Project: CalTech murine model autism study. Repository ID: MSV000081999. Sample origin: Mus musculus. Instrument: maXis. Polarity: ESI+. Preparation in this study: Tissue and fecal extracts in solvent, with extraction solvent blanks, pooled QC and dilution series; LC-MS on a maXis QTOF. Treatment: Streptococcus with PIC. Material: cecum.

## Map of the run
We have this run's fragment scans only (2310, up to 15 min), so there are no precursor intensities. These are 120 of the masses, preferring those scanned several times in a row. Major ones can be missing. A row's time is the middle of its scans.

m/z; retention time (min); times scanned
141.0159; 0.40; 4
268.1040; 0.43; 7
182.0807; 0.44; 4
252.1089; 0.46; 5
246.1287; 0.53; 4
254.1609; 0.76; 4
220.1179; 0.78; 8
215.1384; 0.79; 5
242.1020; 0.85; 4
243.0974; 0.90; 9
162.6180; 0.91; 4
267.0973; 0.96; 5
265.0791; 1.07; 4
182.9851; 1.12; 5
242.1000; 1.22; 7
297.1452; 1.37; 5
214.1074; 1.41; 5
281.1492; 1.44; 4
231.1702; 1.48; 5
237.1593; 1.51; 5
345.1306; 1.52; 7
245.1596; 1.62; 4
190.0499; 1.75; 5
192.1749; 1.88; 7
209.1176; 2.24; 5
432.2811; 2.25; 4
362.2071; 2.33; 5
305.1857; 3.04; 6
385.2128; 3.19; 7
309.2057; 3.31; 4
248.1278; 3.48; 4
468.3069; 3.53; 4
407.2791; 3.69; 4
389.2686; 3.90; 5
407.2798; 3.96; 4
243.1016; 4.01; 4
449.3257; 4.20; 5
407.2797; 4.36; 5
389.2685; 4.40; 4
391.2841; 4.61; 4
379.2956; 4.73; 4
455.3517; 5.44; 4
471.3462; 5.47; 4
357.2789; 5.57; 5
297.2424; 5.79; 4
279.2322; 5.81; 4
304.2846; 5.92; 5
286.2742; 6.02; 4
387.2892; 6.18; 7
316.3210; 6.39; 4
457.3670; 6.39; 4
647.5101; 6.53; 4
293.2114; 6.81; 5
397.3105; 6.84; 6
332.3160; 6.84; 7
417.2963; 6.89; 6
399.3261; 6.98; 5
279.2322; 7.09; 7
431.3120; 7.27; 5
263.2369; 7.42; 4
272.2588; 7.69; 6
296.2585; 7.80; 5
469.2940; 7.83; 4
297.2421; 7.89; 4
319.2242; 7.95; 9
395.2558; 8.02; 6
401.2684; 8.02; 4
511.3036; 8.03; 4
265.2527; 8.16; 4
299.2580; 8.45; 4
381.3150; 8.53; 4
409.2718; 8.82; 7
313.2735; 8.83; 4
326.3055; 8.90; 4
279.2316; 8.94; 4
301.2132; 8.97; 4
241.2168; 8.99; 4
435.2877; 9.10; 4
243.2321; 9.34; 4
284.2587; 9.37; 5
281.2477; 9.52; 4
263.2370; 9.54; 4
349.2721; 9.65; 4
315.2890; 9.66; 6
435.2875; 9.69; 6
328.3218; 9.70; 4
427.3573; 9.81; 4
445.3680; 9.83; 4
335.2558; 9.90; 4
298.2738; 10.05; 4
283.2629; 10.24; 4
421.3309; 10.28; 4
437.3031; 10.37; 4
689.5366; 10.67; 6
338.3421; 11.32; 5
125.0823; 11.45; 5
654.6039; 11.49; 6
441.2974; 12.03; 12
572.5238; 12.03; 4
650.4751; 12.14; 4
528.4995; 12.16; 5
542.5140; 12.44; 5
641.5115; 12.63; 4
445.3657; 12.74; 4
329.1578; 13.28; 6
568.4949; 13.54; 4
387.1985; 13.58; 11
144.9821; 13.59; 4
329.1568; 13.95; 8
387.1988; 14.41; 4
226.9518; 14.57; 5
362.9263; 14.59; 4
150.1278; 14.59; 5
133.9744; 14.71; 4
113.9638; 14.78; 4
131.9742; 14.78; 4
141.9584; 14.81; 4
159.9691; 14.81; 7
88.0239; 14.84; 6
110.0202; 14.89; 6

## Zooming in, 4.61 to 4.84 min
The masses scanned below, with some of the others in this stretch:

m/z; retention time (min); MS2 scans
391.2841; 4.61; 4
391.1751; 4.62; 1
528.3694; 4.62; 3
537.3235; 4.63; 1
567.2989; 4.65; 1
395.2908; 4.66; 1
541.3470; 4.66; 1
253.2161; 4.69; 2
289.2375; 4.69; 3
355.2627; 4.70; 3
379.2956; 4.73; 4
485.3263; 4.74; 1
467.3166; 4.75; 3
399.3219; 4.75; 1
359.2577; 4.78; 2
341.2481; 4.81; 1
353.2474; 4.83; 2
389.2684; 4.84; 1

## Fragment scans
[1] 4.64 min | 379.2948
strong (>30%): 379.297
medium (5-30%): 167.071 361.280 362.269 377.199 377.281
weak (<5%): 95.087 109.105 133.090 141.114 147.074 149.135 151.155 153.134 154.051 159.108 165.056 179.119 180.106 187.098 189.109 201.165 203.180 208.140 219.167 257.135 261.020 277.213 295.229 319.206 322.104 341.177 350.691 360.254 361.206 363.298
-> Ion formula probably C22H39N2O3+.

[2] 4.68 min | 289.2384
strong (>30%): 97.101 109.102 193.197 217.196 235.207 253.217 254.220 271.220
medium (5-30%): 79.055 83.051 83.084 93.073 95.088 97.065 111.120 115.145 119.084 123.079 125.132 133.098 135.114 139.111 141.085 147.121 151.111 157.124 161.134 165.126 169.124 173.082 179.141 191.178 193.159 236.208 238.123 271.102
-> Ion formula probably C16H33O4+. A better scan would help confirm this.
Fragment ions: 253.217 C16H29O2+ | 235.207 C16H27O+ | 217.196 C16H25+ | 193.159 C13H21O+ | 191.178 C14H23+ | 151.111 C10H15O+ | 139.111 C9H15O+ | 125.132 C9H17+ | 109.102 C8H13+ | 97.101 C7H13+ | 97.065 C6H9O+ | 83.084 C6H11+ | 79.055 C6H7+

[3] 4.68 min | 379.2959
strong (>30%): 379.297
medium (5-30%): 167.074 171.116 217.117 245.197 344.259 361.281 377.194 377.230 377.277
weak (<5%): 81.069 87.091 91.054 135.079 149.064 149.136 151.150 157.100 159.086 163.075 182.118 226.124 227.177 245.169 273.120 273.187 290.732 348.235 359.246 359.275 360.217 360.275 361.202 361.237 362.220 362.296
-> Ion formula probably C22H39N2O3+. A better scan would help confirm this.

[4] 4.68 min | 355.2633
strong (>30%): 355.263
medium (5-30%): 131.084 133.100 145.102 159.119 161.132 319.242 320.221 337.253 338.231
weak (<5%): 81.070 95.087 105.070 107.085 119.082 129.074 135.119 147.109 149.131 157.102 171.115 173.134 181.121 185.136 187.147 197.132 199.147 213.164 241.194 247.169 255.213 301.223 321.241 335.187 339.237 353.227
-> Ion formula probably C24H35O2+. May be an in-source fragment.

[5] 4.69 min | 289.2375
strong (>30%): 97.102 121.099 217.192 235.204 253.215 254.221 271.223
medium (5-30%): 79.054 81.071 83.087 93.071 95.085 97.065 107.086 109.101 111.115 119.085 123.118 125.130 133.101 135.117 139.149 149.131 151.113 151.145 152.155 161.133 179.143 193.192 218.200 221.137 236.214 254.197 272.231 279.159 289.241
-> Ion formula probably C16H33O4+.
Fragment ions: 289.241 C16H33O4+ precursor | 253.215 C16H29O2+ | 235.204 C16H27O+ | 139.149 C10H19+ | 135.117 C10H15+ | 133.101 C10H13+ | 123.118 C9H15+ | 119.085 C9H11+ | 109.101 C8H13+ | 107.086 C8H11+ | 97.102 C7H13+ | 97.065 C6H9O+ | 95.085 C7H11+ | 93.071 C7H9+ | 83.087 C6H11+ | 79.054 C6H7+
Possible structures for C16H32O4 [M+H]+ (probability): 3,11-dihydroxyhexadecanoic acid, CCCCCC(O)CCCCCCCC(O)CC(=O)O 14% | 8,11-dihydroxyhexadecanoic acid, CCCCCC(O)CCC(O)CCCCCCC(=O)O 5% | 9,10-Dihydroxyhexadecanoic acid, CCCCCCC(O)C(O)CCCCCCCC(=O)O 4% | other 77%

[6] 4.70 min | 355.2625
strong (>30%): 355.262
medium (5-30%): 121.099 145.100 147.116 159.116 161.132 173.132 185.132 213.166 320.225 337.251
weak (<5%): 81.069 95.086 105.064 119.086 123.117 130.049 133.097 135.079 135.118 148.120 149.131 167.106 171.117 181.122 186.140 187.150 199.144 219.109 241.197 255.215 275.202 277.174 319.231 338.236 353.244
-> Composition C24H35O2+; not identified further. May be an in-source fragment.
Fragment ions: 355.262 C24H35O2+ precursor | 337.251 C24H33O+ | 275.202 C18H27O2+ | 241.197 C18H25+ | 213.166 C16H21+ | 187.150 C14H19+ | 185.132 C14H17+ | 181.122 C11H17O2+ | 173.132 C13H17+ | 171.117 C13H15+ | 167.106 C10H15O2+ | 161.132 C12H17+ | 159.116 C12H15+ | 147.116 C11H15+ | 135.118 C10H15+ | 123.117 C9H15+ | 119.086 C9H11+ | 95.086 C7H11+ | 81.069 C6H9+

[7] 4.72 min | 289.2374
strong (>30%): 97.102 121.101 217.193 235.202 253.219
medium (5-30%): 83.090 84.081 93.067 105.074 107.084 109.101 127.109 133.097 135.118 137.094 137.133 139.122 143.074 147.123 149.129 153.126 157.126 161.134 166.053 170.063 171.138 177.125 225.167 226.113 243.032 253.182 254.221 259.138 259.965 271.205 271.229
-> Losses from the precursor: H2O to 271.229. Fragments with one fitting formula: 97.102 C7H13+, 84.081 C5H10N+.

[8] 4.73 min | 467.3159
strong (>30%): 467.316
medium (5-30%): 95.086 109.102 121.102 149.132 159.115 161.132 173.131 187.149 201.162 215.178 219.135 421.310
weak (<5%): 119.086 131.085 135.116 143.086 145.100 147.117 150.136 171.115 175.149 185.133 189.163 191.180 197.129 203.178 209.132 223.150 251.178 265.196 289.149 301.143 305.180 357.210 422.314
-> Composition C30H43O4+; not identified further.
Fragment ions: 467.316 C30H43O4+ precursor | 421.310 C29H41O2+ | 301.143 C18H21O4+ | 265.196 C20H25+ | 251.178 C19H23+ | 215.178 C16H23+ | 209.132 C16H17+ | 201.162 C15H21+ | 191.180 C14H23+ | 189.163 C14H21+ | 187.149 C14H19+ | 185.133 C14H17+ | 175.149 C13H19+ | 173.131 C13H17+ | 161.132 C12H17+ | 149.132 C11H17+ | 147.117 C11H15+ | 145.100 C11H13+ | 143.086 C11H11+ | 135.116 C10H15+ | 131.085 C10H11+ | 121.102 C9H13+ | 119.086 C9H11+ | 109.102 C8H13+ | 95.086 C7H11+

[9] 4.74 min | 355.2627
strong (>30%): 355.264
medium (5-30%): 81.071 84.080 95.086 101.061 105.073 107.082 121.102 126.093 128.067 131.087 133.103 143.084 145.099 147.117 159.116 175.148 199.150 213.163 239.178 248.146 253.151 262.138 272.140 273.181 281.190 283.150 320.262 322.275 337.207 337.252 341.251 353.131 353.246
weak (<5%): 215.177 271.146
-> Losses from the precursor: H2O to 337.252. Fragments with one fitting formula: 147.117 C11H15+, 131.087 C10H11+, 121.102 C9H13+, 101.061 C5H9O2+, 95.086 C7H11+, 84.080 C5H10N+.

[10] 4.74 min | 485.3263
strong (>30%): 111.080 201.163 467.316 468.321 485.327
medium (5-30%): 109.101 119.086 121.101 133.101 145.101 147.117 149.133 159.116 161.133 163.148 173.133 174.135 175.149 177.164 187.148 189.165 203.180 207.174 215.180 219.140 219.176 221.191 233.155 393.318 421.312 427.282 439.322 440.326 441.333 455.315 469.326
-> Composition C30H45O5+; not identified further.
Fragment ions: 485.327 C30H45O5+ precursor | 467.316 C30H43O4+ | 455.315 C29H43O4+ | 441.333 C29H45O3+ | 439.322 C29H43O3+ | 427.282 C27H39O4+ | 421.312 C29H41O2+ | 393.318 C28H41O+ | 233.155 C15H21O2+ | 221.191 C15H25O+ | 219.176 C15H23O+ | 215.180 C16H23+ | 207.174 C14H23O+ | 203.180 C15H23+ | 201.163 C15H21+ | 189.165 C14H21+ | 187.148 C14H19+ | 177.164 C13H21+ | 175.149 C13H19+ | 173.133 C13H17+ | 163.148 C12H19+ | 161.133 C12H17+ | 159.116 C12H15+ | 149.133 C11H17+ | 147.117 C11H15+ | 145.101 C11H13+ | 133.101 C10H13+ | 121.101 C9H13+ | 119.086 C9H11+ | 111.080 C7H11O+ | 109.101 C8H13+

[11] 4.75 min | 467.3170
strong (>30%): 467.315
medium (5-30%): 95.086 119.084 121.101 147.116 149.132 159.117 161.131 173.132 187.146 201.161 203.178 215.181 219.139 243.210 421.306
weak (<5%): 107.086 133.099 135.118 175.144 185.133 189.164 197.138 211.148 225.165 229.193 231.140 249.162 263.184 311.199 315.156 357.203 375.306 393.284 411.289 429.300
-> Ion formula probably C30H43O4+. Another ion of the same compound would help confirm this.
Fragment ions: 467.315 C30H43O4+ precursor | 429.300 C27H41O4+ | 411.289 C27H39O3+ | 375.306 C28H39+ | 357.203 C22H29O4+ | 311.199 C21H27O2+ | 249.162 C19H21+ | 243.210 C18H27+ | 225.165 C17H21+ | 219.139 C14H19O2+ | 215.181 C16H23+ | 211.148 C16H19+ | 203.178 C15H23+ | 189.164 C14H21+ | 185.133 C14H17+ | 173.132 C13H17+ | 159.117 C12H15+ | 149.132 C11H17+ | 135.118 C10H15+ | 121.101 C9H13+ | 107.086 C8H11+ | 95.086 C7H11+

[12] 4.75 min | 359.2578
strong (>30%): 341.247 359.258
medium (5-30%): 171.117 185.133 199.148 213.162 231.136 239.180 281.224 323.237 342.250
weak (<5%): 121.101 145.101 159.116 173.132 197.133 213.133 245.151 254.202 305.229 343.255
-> Composition C23H35O3+; not identified further. Likely class: Steroids and steroid derivatives.
Fragment ions: 359.258 C23H35O3+ precursor | 341.247 C23H33O2+ | 323.237 C23H31O+ | 281.224 C21H29+ | 239.180 C18H23+ | 213.162 C16H21+ | 199.148 C15H19+ | 185.133 C14H17+ | 173.132 C13H17+ | 171.117 C13H15+ | 159.116 C12H15+

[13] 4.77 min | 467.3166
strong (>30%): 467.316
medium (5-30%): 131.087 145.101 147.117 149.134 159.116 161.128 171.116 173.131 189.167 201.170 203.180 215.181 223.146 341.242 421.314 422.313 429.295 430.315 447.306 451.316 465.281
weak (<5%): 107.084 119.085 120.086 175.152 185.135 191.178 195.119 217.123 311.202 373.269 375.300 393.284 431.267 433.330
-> Ion formula probably C30H43O4+.

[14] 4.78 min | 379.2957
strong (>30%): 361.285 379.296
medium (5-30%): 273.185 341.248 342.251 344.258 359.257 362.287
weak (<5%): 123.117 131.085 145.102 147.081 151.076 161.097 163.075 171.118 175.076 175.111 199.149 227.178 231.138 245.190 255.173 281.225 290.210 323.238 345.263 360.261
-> Ion formula probably C22H39N2O3+. A better scan would help confirm this.
Fragment ions: 379.296 C22H39N2O3+ precursor | 361.285 C22H37N2O2+ | 344.258 C22H34NO2+ | 290.210 C18H28NO2+ | 245.190 C17H25O+ | 175.111 C12H15O+ | 175.076 C11H11O2+ | 171.118 C13H15+ | 163.075 C10H11O2+

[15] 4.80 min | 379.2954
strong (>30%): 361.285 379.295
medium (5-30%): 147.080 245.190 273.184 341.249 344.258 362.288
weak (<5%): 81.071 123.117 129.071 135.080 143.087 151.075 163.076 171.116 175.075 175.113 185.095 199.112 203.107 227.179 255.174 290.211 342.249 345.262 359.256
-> C22H39N2O3+; most likely C22H38N2O3 as [M+H]+. No structure assigned.
Fragment ions: 379.295 C22H39N2O3+ precursor | 361.285 C22H37N2O2+ | 344.258 C22H34NO2+ | 290.211 C18H28NO2+ | 245.190 C17H25O+ | 203.107 C13H15O2+ | 185.095 C13H13O+ | 175.075 C11H11O2+ | 163.076 C10H11O2+ | 151.075 C9H11O2+ | 147.080 C10H11O+ | 123.117 C9H15+

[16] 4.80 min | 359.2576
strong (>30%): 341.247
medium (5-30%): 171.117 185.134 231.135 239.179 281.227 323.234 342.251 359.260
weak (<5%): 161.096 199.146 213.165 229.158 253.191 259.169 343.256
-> Composition C23H35O3+; not identified further. Likely class: Steroids and steroid derivatives.
Fragment ions: 359.260 C23H35O3+ precursor | 341.247 C23H33O2+ | 281.227 C21H29+ | 259.169 C17H23O2+ | 239.179 C18H23+ | 213.165 C16H21+ | 185.134 C14H17+ | 171.117 C13H15+ | 161.096 C11H13O+

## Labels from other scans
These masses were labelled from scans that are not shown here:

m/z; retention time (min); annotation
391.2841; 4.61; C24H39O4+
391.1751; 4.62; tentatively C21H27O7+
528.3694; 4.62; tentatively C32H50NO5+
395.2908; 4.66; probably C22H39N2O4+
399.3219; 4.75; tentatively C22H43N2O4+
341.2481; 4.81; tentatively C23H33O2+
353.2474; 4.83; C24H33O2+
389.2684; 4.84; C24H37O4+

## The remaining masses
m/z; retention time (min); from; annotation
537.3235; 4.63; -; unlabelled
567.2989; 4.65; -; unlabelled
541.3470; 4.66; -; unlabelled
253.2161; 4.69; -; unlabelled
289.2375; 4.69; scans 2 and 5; tentatively C16H33O4+
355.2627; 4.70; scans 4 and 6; tentatively C24H35O2+
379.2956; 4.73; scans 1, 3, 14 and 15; probably C22H38N2O3 [M+H]+
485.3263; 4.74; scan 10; C30H45O5+
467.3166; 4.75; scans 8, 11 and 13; C30H43O4+
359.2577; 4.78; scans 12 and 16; C23H35O3+